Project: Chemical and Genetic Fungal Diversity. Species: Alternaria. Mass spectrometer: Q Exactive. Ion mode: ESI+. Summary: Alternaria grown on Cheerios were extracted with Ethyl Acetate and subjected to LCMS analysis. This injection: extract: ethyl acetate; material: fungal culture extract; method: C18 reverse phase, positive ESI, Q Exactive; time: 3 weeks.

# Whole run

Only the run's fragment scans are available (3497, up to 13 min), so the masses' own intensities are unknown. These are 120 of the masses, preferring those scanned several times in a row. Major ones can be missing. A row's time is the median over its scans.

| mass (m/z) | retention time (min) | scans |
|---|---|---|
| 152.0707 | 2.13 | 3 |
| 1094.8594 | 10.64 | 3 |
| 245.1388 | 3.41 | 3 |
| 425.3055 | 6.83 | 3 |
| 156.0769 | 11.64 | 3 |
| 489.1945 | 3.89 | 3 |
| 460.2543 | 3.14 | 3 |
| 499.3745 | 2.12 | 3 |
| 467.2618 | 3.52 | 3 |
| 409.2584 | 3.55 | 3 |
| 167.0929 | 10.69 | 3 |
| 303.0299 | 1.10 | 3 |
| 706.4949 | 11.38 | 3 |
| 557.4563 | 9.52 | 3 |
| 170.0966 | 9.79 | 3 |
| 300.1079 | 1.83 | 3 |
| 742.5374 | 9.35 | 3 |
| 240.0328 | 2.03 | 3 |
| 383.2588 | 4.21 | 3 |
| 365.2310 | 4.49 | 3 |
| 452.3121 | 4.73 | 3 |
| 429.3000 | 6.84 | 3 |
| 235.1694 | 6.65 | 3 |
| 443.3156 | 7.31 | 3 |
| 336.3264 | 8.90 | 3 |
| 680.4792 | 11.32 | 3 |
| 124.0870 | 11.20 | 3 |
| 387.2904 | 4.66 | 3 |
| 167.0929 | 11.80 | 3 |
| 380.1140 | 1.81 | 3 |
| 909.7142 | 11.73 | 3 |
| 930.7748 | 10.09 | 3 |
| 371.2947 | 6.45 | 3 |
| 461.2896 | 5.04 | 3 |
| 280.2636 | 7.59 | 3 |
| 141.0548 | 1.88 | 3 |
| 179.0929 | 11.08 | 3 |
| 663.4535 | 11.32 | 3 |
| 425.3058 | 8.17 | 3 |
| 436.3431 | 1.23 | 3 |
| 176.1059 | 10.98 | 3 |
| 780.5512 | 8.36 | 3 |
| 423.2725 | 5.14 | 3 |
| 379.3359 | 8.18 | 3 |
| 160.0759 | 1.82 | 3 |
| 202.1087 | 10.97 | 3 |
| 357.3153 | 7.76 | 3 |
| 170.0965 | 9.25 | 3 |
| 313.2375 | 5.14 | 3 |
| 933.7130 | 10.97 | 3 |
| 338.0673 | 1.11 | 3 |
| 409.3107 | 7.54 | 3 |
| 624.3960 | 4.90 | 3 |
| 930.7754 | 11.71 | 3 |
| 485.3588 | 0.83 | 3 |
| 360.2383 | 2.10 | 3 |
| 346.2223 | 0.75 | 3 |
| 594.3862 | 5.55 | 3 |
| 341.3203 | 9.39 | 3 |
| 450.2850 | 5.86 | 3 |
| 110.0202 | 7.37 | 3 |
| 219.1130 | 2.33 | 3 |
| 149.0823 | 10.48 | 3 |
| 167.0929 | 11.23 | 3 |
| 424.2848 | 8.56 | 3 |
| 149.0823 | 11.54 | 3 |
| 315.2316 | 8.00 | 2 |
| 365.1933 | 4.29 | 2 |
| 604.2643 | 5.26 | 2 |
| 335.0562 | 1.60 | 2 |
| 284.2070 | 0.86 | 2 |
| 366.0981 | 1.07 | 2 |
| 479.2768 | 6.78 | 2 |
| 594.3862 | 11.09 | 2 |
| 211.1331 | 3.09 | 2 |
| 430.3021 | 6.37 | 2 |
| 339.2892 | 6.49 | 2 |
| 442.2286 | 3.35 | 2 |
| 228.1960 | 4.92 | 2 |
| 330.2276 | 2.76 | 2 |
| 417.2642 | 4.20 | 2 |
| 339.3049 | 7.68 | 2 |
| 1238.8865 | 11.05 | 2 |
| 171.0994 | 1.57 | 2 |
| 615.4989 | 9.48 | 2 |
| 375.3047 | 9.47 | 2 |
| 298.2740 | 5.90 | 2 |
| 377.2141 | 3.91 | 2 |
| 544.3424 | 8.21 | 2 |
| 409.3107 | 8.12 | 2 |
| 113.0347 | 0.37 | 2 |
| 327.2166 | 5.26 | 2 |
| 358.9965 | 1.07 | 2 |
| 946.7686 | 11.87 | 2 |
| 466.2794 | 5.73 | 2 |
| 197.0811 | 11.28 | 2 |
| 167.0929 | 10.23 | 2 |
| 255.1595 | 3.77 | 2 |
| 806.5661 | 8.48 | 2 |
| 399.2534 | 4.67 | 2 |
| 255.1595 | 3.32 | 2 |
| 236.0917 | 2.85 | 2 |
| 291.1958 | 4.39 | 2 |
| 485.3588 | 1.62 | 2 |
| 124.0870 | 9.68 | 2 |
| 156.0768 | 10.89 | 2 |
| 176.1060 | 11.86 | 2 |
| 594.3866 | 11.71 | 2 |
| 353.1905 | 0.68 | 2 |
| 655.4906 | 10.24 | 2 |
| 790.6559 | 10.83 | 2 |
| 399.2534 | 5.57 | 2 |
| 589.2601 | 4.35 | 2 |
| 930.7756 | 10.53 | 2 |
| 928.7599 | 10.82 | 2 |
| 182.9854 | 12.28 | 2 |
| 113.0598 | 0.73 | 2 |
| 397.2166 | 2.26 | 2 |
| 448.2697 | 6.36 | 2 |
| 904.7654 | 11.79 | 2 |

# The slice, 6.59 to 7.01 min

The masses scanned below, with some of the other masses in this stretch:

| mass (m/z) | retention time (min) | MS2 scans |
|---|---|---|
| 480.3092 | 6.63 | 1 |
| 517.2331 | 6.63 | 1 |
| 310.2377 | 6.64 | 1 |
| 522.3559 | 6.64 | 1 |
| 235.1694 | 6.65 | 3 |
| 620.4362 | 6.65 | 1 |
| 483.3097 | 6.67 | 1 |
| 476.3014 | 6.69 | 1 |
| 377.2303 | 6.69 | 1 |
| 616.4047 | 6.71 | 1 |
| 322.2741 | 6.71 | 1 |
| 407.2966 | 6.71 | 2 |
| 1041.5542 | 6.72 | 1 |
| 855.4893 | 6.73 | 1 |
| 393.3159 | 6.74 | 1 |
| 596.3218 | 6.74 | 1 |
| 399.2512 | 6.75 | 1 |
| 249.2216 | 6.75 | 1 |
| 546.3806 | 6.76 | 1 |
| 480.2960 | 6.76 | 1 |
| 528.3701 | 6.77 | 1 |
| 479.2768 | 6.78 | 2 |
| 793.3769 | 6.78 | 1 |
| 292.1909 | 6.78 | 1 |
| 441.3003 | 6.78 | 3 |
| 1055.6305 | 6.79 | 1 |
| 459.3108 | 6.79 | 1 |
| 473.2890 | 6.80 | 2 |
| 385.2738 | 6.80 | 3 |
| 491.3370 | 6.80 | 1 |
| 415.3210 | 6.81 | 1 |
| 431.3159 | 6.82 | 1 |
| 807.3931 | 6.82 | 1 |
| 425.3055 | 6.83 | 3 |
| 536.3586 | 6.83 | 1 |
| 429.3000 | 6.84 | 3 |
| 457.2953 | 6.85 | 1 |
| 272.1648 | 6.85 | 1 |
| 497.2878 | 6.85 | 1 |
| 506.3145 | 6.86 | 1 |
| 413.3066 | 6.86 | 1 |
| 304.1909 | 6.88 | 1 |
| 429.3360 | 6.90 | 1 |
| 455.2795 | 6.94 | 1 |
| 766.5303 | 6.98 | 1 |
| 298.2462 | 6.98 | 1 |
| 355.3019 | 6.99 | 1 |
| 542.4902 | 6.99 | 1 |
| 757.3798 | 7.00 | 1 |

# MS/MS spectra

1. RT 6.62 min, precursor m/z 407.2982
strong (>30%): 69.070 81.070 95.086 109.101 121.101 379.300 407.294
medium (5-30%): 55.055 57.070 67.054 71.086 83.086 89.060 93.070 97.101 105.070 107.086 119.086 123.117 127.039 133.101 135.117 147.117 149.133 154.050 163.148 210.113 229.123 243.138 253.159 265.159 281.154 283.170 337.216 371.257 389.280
Small ions: 163.148 C12H19+, 154.050 C7H8NO3+, 149.133 C11H17+, 147.117 C11H15+, 135.117 C10H15+, 127.039 C6H7O3+, 119.086 C9H11+, 109.101 C8H13+, 107.086 C8H11+, 105.070 C8H9+, 97.101 C7H13+, 95.086 C7H11+, 93.070 C7H9+, 89.060 C4H9O2+, 83.086 C6H11+, 81.070 C6H9+, 71.086 C5H11+, 69.070 C5H9+, 67.054 C5H7+, 57.070 C4H9+, 55.055 C4H7+. Commonly read as 89.060 (polyethylene glycol unit), though other structures fit. No formula scored well. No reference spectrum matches.

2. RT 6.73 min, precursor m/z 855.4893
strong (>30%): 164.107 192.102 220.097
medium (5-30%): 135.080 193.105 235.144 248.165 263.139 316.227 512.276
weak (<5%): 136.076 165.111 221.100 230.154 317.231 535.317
Small ions: 164.107 C10H14NO+, 135.080 C9H11O+. No formula scored well. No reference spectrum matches.

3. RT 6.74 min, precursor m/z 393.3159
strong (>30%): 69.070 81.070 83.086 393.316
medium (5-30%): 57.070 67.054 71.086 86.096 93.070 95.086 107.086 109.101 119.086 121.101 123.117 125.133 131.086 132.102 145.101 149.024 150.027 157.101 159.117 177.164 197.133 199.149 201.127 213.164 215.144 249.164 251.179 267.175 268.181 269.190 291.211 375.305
Precursor loses H2O to 375.305. Small ions: 159.117 C12H15+, 157.101 C12H13+, 145.101 C11H13+, 132.102 C6H14NO2+, 131.086 C10H11+, 125.133 C9H17+, 119.086 C9H11+, 109.101 C8H13+, 107.086 C8H11+, 95.086 C7H11+, 93.070 C7H9+, 86.096 C5H12N+, 83.086 C6H11+, 81.070 C6H9+, 71.086 C5H11+, 69.070 C5H9+, 67.054 C5H7+, 57.070 C4H9+. Commonly read as 86.096 (leucine or isoleucine immonium), though other structures fit. No formula scored well. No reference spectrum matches.

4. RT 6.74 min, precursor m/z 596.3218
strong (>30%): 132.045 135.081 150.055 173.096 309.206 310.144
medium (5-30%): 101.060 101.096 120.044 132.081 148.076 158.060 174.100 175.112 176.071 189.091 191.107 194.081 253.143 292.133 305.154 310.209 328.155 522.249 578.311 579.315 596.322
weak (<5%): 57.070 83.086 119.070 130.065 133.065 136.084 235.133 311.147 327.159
The ion is C34H46NO8+.
Annotated peaks:
m/z 57.070 C4H9+
m/z 101.060 C5H9O2+
m/z 101.096 C6H13O+
m/z 120.044 C7H6NO+
m/z 130.065 C9H8N+
m/z 132.045 C8H6NO+
m/z 132.081 C9H10N+
m/z 135.081 C9H11O+
m/z 148.076 C9H10NO+
m/z 150.055 C8H8NO2+
m/z 158.060 C10H8NO+
m/z 173.096 C12H13O+
m/z 175.112 C12H15O+
m/z 176.071 C10H10NO2+
m/z 189.091 C12H13O2+
m/z 191.107 C12H15O2+
m/z 194.081 C10H12NO3+
m/z 235.133 C14H19O3+
m/z 253.143 C14H21O4+
m/z 292.133 C19H18NO2+
m/z 305.154 C21H21O2+
m/z 309.206 C18H29O4+
m/z 310.144 C19H20NO3+
m/z 327.159 C20H23O4+
m/z 328.155 C19H22NO4+
m/z 522.249 C30H36NO7+ (loss of C4H10O)
m/z 578.311 C34H44NO7+ (loss of H2O)
m/z 596.322 C34H46NO8+ (precursor)

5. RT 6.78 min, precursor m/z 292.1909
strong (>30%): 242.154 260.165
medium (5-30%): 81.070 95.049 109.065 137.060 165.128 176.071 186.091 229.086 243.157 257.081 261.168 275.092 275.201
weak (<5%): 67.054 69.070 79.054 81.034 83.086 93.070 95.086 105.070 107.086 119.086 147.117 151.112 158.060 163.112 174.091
C17H26NO3+; most likely C17H25NO3 as [M+H]+. No structure assigned.
Annotated peaks:
m/z 81.034 C5H5O+
m/z 81.070 C6H9+
m/z 95.049 C6H7O+
m/z 109.065 C7H9O+
m/z 137.060 C8H9O2+
m/z 165.128 C11H17O+
m/z 176.071 C10H10NO2+
m/z 242.154 C16H20NO+
m/z 260.165 C16H22NO2+ (loss of CH4O)

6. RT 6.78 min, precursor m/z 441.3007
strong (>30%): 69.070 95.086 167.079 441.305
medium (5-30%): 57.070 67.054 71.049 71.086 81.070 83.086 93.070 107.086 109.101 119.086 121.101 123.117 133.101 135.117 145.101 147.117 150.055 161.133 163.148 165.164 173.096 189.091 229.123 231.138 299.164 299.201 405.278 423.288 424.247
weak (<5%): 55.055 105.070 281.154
Small ions: 165.164 C12H21+, 163.148 C12H19+, 161.133 C12H17+, 147.117 C11H15+, 145.101 C11H13+, 135.117 C10H15+, 119.086 C9H11+, 109.101 C8H13+, 107.086 C8H11+, 105.070 C8H9+, 95.086 C7H11+, 93.070 C7H9+, 83.086 C6H11+, 81.070 C6H9+, 71.086 C5H11+, 71.049 C4H7O+, 69.070 C5H9+, 67.054 C5H7+, 57.070 C4H9+, 55.055 C4H7+. No formula scored well. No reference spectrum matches.

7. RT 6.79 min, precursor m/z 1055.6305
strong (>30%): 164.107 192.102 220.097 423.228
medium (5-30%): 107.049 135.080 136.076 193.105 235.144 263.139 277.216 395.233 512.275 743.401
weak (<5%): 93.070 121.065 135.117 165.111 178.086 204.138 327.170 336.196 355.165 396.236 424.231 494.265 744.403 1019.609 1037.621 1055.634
Small ions: 164.107 C10H14NO+, 136.076 C8H10NO+, 135.080 C9H11O+, 107.049 C7H7O+. No formula scored well. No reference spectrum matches.

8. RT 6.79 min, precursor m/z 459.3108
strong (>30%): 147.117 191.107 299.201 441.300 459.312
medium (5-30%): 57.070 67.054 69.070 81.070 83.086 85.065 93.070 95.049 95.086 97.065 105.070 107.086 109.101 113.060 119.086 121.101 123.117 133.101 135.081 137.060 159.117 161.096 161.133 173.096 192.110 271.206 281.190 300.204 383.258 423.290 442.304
The ion is C28H43O5+.
Annotated peaks:
m/z 57.070 C4H9+
m/z 67.054 C5H7+
m/z 69.070 C5H9+
m/z 81.070 C6H9+
m/z 83.086 C6H11+
m/z 85.065 C5H9O+
m/z 93.070 C7H9+
m/z 95.049 C6H7O+
m/z 95.086 C7H11+
m/z 97.065 C6H9O+
m/z 105.070 C8H9+
m/z 107.086 C8H11+
m/z 109.101 C8H13+
m/z 113.060 C6H9O2+
m/z 119.086 C9H11+
m/z 135.081 C9H11O+
m/z 137.060 C8H9O2+
m/z 147.117 C11H15+
m/z 159.117 C12H15+
m/z 161.096 C11H13O+
m/z 161.133 C12H17+
m/z 173.096 C12H13O+
m/z 191.107 C12H15O2+
m/z 271.206 C19H27O+
m/z 281.190 C20H25O+
m/z 299.201 C20H27O2+
m/z 383.258 C25H35O3+ (loss of C3H8O2)
m/z 423.290 C28H39O3+ (loss of 2 H2O)
m/z 441.300 C28H41O4+ (loss of H2O)
m/z 459.312 C28H43O5+ (precursor)

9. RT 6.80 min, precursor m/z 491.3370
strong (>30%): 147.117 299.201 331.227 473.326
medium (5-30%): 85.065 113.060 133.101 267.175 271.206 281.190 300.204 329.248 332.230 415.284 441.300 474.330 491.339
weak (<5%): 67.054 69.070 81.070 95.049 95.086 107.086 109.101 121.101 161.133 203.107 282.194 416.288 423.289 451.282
The ion is C29H47O6+.
Annotated peaks:
m/z 67.054 C5H7+
m/z 85.065 C5H9O+
m/z 95.049 C6H7O+
m/z 113.060 C6H9O2+
m/z 147.117 C11H15+
m/z 267.175 C19H23O+
m/z 271.206 C19H27O+
m/z 299.201 C20H27O2+
m/z 329.248 C22H33O2+
m/z 331.227 C21H31O3+
m/z 415.284 C26H39O4+ (loss of C3H8O2)
m/z 441.300 C28H41O4+
m/z 473.326 C29H45O5+ (loss of H2O)
m/z 491.339 C29H47O6+ (precursor)

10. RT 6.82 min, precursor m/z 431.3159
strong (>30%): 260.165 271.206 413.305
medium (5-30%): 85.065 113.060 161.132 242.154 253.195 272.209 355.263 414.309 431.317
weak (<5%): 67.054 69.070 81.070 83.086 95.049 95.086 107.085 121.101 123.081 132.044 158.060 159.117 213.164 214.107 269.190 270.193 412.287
C27H43O4+; most likely C27H42O4 as [M+H]+. No structure assigned. Class: Steroids and steroid derivatives.
Annotated peaks:
m/z 85.065 C5H9O+
m/z 113.060 C6H9O2+
m/z 161.132 C12H17+
m/z 253.195 C19H25+
m/z 271.206 C19H27O+
m/z 355.263 C24H35O2+ (loss of C3H8O2)
m/z 413.305 C27H41O3+ (loss of H2O)
m/z 431.317 C27H43O4+ (precursor)

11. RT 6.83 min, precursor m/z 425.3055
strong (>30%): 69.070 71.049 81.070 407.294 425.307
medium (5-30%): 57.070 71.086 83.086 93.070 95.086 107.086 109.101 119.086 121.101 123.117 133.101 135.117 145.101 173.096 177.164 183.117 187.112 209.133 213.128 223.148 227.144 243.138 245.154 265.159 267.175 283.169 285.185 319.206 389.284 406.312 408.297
The ion is C28H41O3+. This scan alone may not settle the call.
Annotated peaks:
m/z 57.070 C4H9+
m/z 69.070 C5H9+
m/z 71.049 C4H7O+
m/z 71.086 C5H11+
m/z 81.070 C6H9+
m/z 83.086 C6H11+
m/z 93.070 C7H9+
m/z 95.086 C7H11+
m/z 107.086 C8H11+
m/z 109.101 C8H13+
m/z 119.086 C9H11+
m/z 135.117 C10H15+
m/z 145.101 C11H13+
m/z 173.096 C12H13O+
m/z 177.164 C13H21+
m/z 183.117 C14H15+
m/z 187.112 C13H15O+
m/z 209.133 C16H17+
m/z 213.128 C15H17O+
m/z 223.148 C17H19+
m/z 227.144 C16H19O+
m/z 243.138 C16H19O2+
m/z 245.154 C16H21O2+
m/z 265.159 C19H21O+
m/z 267.175 C19H23O+
m/z 283.169 C19H23O2+
m/z 285.185 C19H25O2+
m/z 389.284 C28H37O+ (loss of 2 H2O)
m/z 407.294 C28H39O2+ (loss of H2O)
m/z 425.307 C28H41O3+ (precursor)

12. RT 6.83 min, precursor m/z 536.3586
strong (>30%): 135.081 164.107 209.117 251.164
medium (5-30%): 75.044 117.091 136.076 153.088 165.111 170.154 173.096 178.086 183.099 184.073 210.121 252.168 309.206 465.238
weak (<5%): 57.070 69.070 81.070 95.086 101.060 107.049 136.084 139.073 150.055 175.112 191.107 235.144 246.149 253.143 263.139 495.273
The ion is C30H50NO7+. Class: Benzene and substituted derivatives.
Annotated peaks:
m/z 75.044 C3H7O2+
m/z 117.091 C6H13O2+
m/z 135.081 C9H11O+
m/z 164.107 C10H14NO+
m/z 170.154 C10H20NO+
m/z 173.096 C12H13O+
m/z 178.086 C10H12NO2+
m/z 209.117 C12H17O3+
m/z 251.164 C15H23O3+
m/z 253.143 C14H21O4+
m/z 309.206 C18H29O4+

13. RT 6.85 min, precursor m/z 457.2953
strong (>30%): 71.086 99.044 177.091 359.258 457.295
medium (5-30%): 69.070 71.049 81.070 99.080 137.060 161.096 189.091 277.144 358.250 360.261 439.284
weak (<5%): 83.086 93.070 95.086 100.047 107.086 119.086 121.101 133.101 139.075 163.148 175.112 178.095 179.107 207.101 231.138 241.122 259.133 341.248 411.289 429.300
The ion is C28H41O5+.
Annotated peaks:
m/z 69.070 C5H9+
m/z 71.049 C4H7O+
m/z 71.086 C5H11+
m/z 81.070 C6H9+
m/z 83.086 C6H11+
m/z 93.070 C7H9+
m/z 99.044 C5H7O2+
m/z 99.080 C6H11O+
m/z 107.086 C8H11+
m/z 137.060 C8H9O2+
m/z 139.075 C8H11O2+
m/z 161.096 C11H13O+
m/z 177.091 C11H13O2+
m/z 189.091 C12H13O2+
m/z 207.101 C12H15O3+
m/z 241.122 C16H17O2+
m/z 259.133 C16H19O3+
m/z 277.144 C16H21O4+
m/z 358.250 C23H34O3+•
m/z 359.258 C23H35O3+ (loss of C5H6O2)
m/z 411.289 C27H39O3+ (loss of CH2O2)
m/z 429.300 C27H41O4+ (loss of CO)
m/z 439.284 C28H39O4+ (loss of H2O)
m/z 457.295 C28H41O5+ (precursor)

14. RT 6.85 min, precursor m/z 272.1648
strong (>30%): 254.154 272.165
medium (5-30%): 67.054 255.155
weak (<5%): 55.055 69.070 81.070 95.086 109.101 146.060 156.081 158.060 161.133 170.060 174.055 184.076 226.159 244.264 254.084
The ion is C17H22NO2+.
Annotated peaks:
m/z 67.054 C5H7+
m/z 109.101 C8H13+
m/z 158.060 C10H8NO+
m/z 254.154 C17H20NO+ (loss of H2O)
m/z 272.165 C17H22NO2+ (precursor)

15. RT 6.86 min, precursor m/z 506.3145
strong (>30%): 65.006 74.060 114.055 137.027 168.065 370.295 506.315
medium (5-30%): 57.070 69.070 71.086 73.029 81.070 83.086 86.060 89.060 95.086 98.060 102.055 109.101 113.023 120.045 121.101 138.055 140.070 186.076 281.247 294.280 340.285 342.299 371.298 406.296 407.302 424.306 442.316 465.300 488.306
Formula candidates: C25H48NO7S+ 0.70. The first would be C25H47NO7S as [M+H]+. If C25H48NO7S+: assigned ions: 442.316 C24H44NO6+, 424.306 C24H42NO5+, 406.296 C24H40NO4+, 370.295 C21H40NO4+, 342.299 C20H40NO3+, 340.285 C20H38NO3+, 294.280 C19H36NO+, 281.247 C18H33O2+, 186.076 C8H12NO4+, 168.065 C8H10NO3+, 140.070 C7H10NO2+, 138.055 C7H8NO2+, 137.027 C4H9O3S+, 120.045 C7H6NO+, 114.055 C5H8NO2+, 113.023 C5H5O3+, 109.101 C8H13+, 102.055 C4H8NO2+, 98.060 C5H8NO+, 95.086 C7H11+, 86.060 C4H8NO+, 83.086 C6H11+, 81.070 C6H9+, 74.060 C3H8NO+, 73.029 C3H5O2+, 71.086 C5H11+, 69.070 C5H9+, 65.006 CH5OS+, 57.070 C4H9+. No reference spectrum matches.

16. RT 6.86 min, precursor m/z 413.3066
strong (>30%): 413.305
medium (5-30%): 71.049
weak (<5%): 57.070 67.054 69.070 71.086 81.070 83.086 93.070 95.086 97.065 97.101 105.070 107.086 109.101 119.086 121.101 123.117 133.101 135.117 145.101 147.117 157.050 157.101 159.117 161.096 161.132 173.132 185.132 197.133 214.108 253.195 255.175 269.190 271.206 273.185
Elutes with scan 10, and together they fit one molecule, C27H42O4, as [M+H]+ there and [M+H-H2O]+ here. So this ion is probably C27H41O3+.
Annotated peaks:
m/z 69.070 C5H9+
m/z 71.049 C4H7O+
m/z 71.086 C5H11+
m/z 81.070 C6H9+
m/z 83.086 C6H11+
m/z 93.070 C7H9+
m/z 95.086 C7H11+
m/z 97.065 C6H9O+
m/z 107.086 C8H11+
m/z 109.101 C8H13+
m/z 119.086 C9H11+
m/z 145.101 C11H13+
m/z 147.117 C11H15+
m/z 161.132 C12H17+
m/z 185.132 C14H17+
m/z 255.175 C18H23O+
m/z 269.190 C19H25O+
m/z 271.206 C19H27O+
m/z 273.185 C18H25O2+
m/z 413.305 C27H41O3+ (precursor)

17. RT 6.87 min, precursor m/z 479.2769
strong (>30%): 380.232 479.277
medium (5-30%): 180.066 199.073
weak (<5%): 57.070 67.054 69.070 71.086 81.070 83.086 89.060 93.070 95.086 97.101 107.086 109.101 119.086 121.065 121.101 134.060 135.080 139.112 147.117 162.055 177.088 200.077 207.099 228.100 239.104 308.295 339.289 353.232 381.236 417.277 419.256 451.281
Tentative composition C28H40NaO5+. This scan alone may not settle the call.
Annotated peaks:
m/z 69.070 C5H9+
m/z 95.086 C7H11+
m/z 119.086 C9H11+
m/z 199.073 C11H12NaO2+
m/z 380.232 C23H33NaO3+•
m/z 419.256 C26H36NaO3+ (loss of C2H4O2)
m/z 479.277 C28H40NaO5+ (precursor)

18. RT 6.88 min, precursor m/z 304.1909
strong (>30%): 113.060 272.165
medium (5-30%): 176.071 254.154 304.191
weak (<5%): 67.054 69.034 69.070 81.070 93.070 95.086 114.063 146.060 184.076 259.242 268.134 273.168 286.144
The ion is C18H26NO3+.
Annotated peaks:
m/z 113.060 C6H9O2+
m/z 146.060 C9H8NO+
m/z 176.071 C10H10NO2+
m/z 254.154 C17H20NO+
m/z 272.165 C17H22NO2+ (loss of CH4O)
m/z 304.191 C18H26NO3+ (precursor)

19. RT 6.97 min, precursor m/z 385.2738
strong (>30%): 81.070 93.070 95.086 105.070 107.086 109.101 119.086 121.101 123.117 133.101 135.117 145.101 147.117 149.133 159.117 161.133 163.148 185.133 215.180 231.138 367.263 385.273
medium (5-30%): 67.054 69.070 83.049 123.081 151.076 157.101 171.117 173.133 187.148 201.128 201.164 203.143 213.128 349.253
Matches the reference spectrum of terpestacin. Formula C25H38O4, ion [M+H-H2O]+, structure C1(C)=CCCC(C)=CCC2(C)C(=O)C(O)=C(C(C)CO)C2CC=C(C)C(O)CC1. Stereochemistry is not determined. (Organic oxygen compounds / Organooxygen compounds).
Annotated peaks:
m/z 81.070 C6H9+
m/z 93.070 C7H9+
m/z 95.086 C7H11+
m/z 105.070 C8H9+
m/z 107.086 C8H11+
m/z 109.101 C8H13+
m/z 119.086 C9H11+
m/z 135.117 C10H15+
m/z 145.101 C11H13+
m/z 147.117 C11H15+
m/z 149.133 C11H17+
m/z 151.076 C9H11O2+
m/z 157.101 C12H13+
m/z 159.117 C12H15+
m/z 161.133 C12H17+
m/z 163.148 C12H19+
m/z 173.133 C13H17+
m/z 185.133 C14H17+
m/z 187.148 C14H19+
m/z 201.164 C15H21+
m/z 203.143 C14H19O+
m/z 213.128 C15H17O+
m/z 215.180 C16H23+
m/z 231.138 C15H19O2+
m/z 349.253 C25H33O+ (loss of 2 H2O)
m/z 367.263 C25H35O2+ (loss of H2O)
m/z 385.273 C25H37O3+ (precursor)

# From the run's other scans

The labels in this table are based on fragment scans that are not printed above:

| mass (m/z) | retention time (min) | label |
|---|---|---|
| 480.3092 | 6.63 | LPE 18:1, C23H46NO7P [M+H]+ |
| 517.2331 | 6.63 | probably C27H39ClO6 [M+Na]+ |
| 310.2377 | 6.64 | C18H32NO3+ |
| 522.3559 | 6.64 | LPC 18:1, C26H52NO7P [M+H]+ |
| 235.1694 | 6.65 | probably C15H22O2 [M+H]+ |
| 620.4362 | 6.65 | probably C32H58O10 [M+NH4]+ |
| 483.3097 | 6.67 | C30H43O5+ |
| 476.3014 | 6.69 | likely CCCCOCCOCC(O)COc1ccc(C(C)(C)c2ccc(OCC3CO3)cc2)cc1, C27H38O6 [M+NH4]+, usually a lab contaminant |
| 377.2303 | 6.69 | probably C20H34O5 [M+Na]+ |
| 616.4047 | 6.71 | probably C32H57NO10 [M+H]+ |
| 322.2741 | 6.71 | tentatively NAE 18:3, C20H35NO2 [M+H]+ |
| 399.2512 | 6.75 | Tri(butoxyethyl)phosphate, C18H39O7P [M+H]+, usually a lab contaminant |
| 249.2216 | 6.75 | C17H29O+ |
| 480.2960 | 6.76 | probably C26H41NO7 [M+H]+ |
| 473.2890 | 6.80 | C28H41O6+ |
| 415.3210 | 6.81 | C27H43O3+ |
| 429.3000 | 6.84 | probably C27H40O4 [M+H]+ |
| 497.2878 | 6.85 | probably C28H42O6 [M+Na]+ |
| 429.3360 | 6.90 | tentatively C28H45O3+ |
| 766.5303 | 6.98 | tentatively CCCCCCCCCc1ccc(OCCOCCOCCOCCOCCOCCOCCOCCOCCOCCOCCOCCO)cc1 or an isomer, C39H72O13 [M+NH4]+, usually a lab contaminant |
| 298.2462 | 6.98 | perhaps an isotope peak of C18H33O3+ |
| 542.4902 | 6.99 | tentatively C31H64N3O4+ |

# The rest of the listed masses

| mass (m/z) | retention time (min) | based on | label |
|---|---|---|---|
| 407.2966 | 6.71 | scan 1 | unknown |
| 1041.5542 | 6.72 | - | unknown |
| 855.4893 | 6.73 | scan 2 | unknown |
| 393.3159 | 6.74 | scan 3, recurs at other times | unknown (perhaps background, or a peak's tail) |
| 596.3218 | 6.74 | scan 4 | C34H46NO8+ |
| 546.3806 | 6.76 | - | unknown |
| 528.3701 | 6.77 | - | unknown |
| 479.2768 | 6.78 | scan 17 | tentatively C28H40NaO5+ |
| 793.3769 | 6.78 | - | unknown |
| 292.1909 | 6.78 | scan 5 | probably C17H25NO3 [M+H]+ |
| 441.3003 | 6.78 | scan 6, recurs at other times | unknown (perhaps background, or a peak's tail) |
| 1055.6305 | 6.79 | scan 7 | unknown |
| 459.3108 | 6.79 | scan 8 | C28H43O5+ |
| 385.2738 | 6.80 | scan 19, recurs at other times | putatively terpestacin, C25H38O4 [M+H-H2O]+ (perhaps background, or a peak's tail) |
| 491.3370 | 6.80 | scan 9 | C29H47O6+ |
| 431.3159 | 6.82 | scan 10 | probably C27H42O4 [M+H]+ |
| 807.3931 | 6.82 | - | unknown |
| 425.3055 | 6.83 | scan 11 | probably C28H41O3+ |
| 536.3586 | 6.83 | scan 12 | C30H50NO7+ |
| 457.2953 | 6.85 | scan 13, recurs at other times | C28H41O5+ (perhaps background, or a peak's tail) |
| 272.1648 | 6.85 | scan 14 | C17H22NO2+ |
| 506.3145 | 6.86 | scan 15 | unknown |
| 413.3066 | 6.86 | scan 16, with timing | probably [M+H-H2O]+ of the molecule that gives 431.3159 (C27H42O4) |
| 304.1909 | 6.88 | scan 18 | C18H26NO3+ |
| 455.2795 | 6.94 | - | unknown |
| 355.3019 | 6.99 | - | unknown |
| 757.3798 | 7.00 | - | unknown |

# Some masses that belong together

- At 6.82 min, 2 masses probably come from one molecule, C27H42O4: 431.3159 [M+H]+ and 413.3066 [M+H-H2O]+.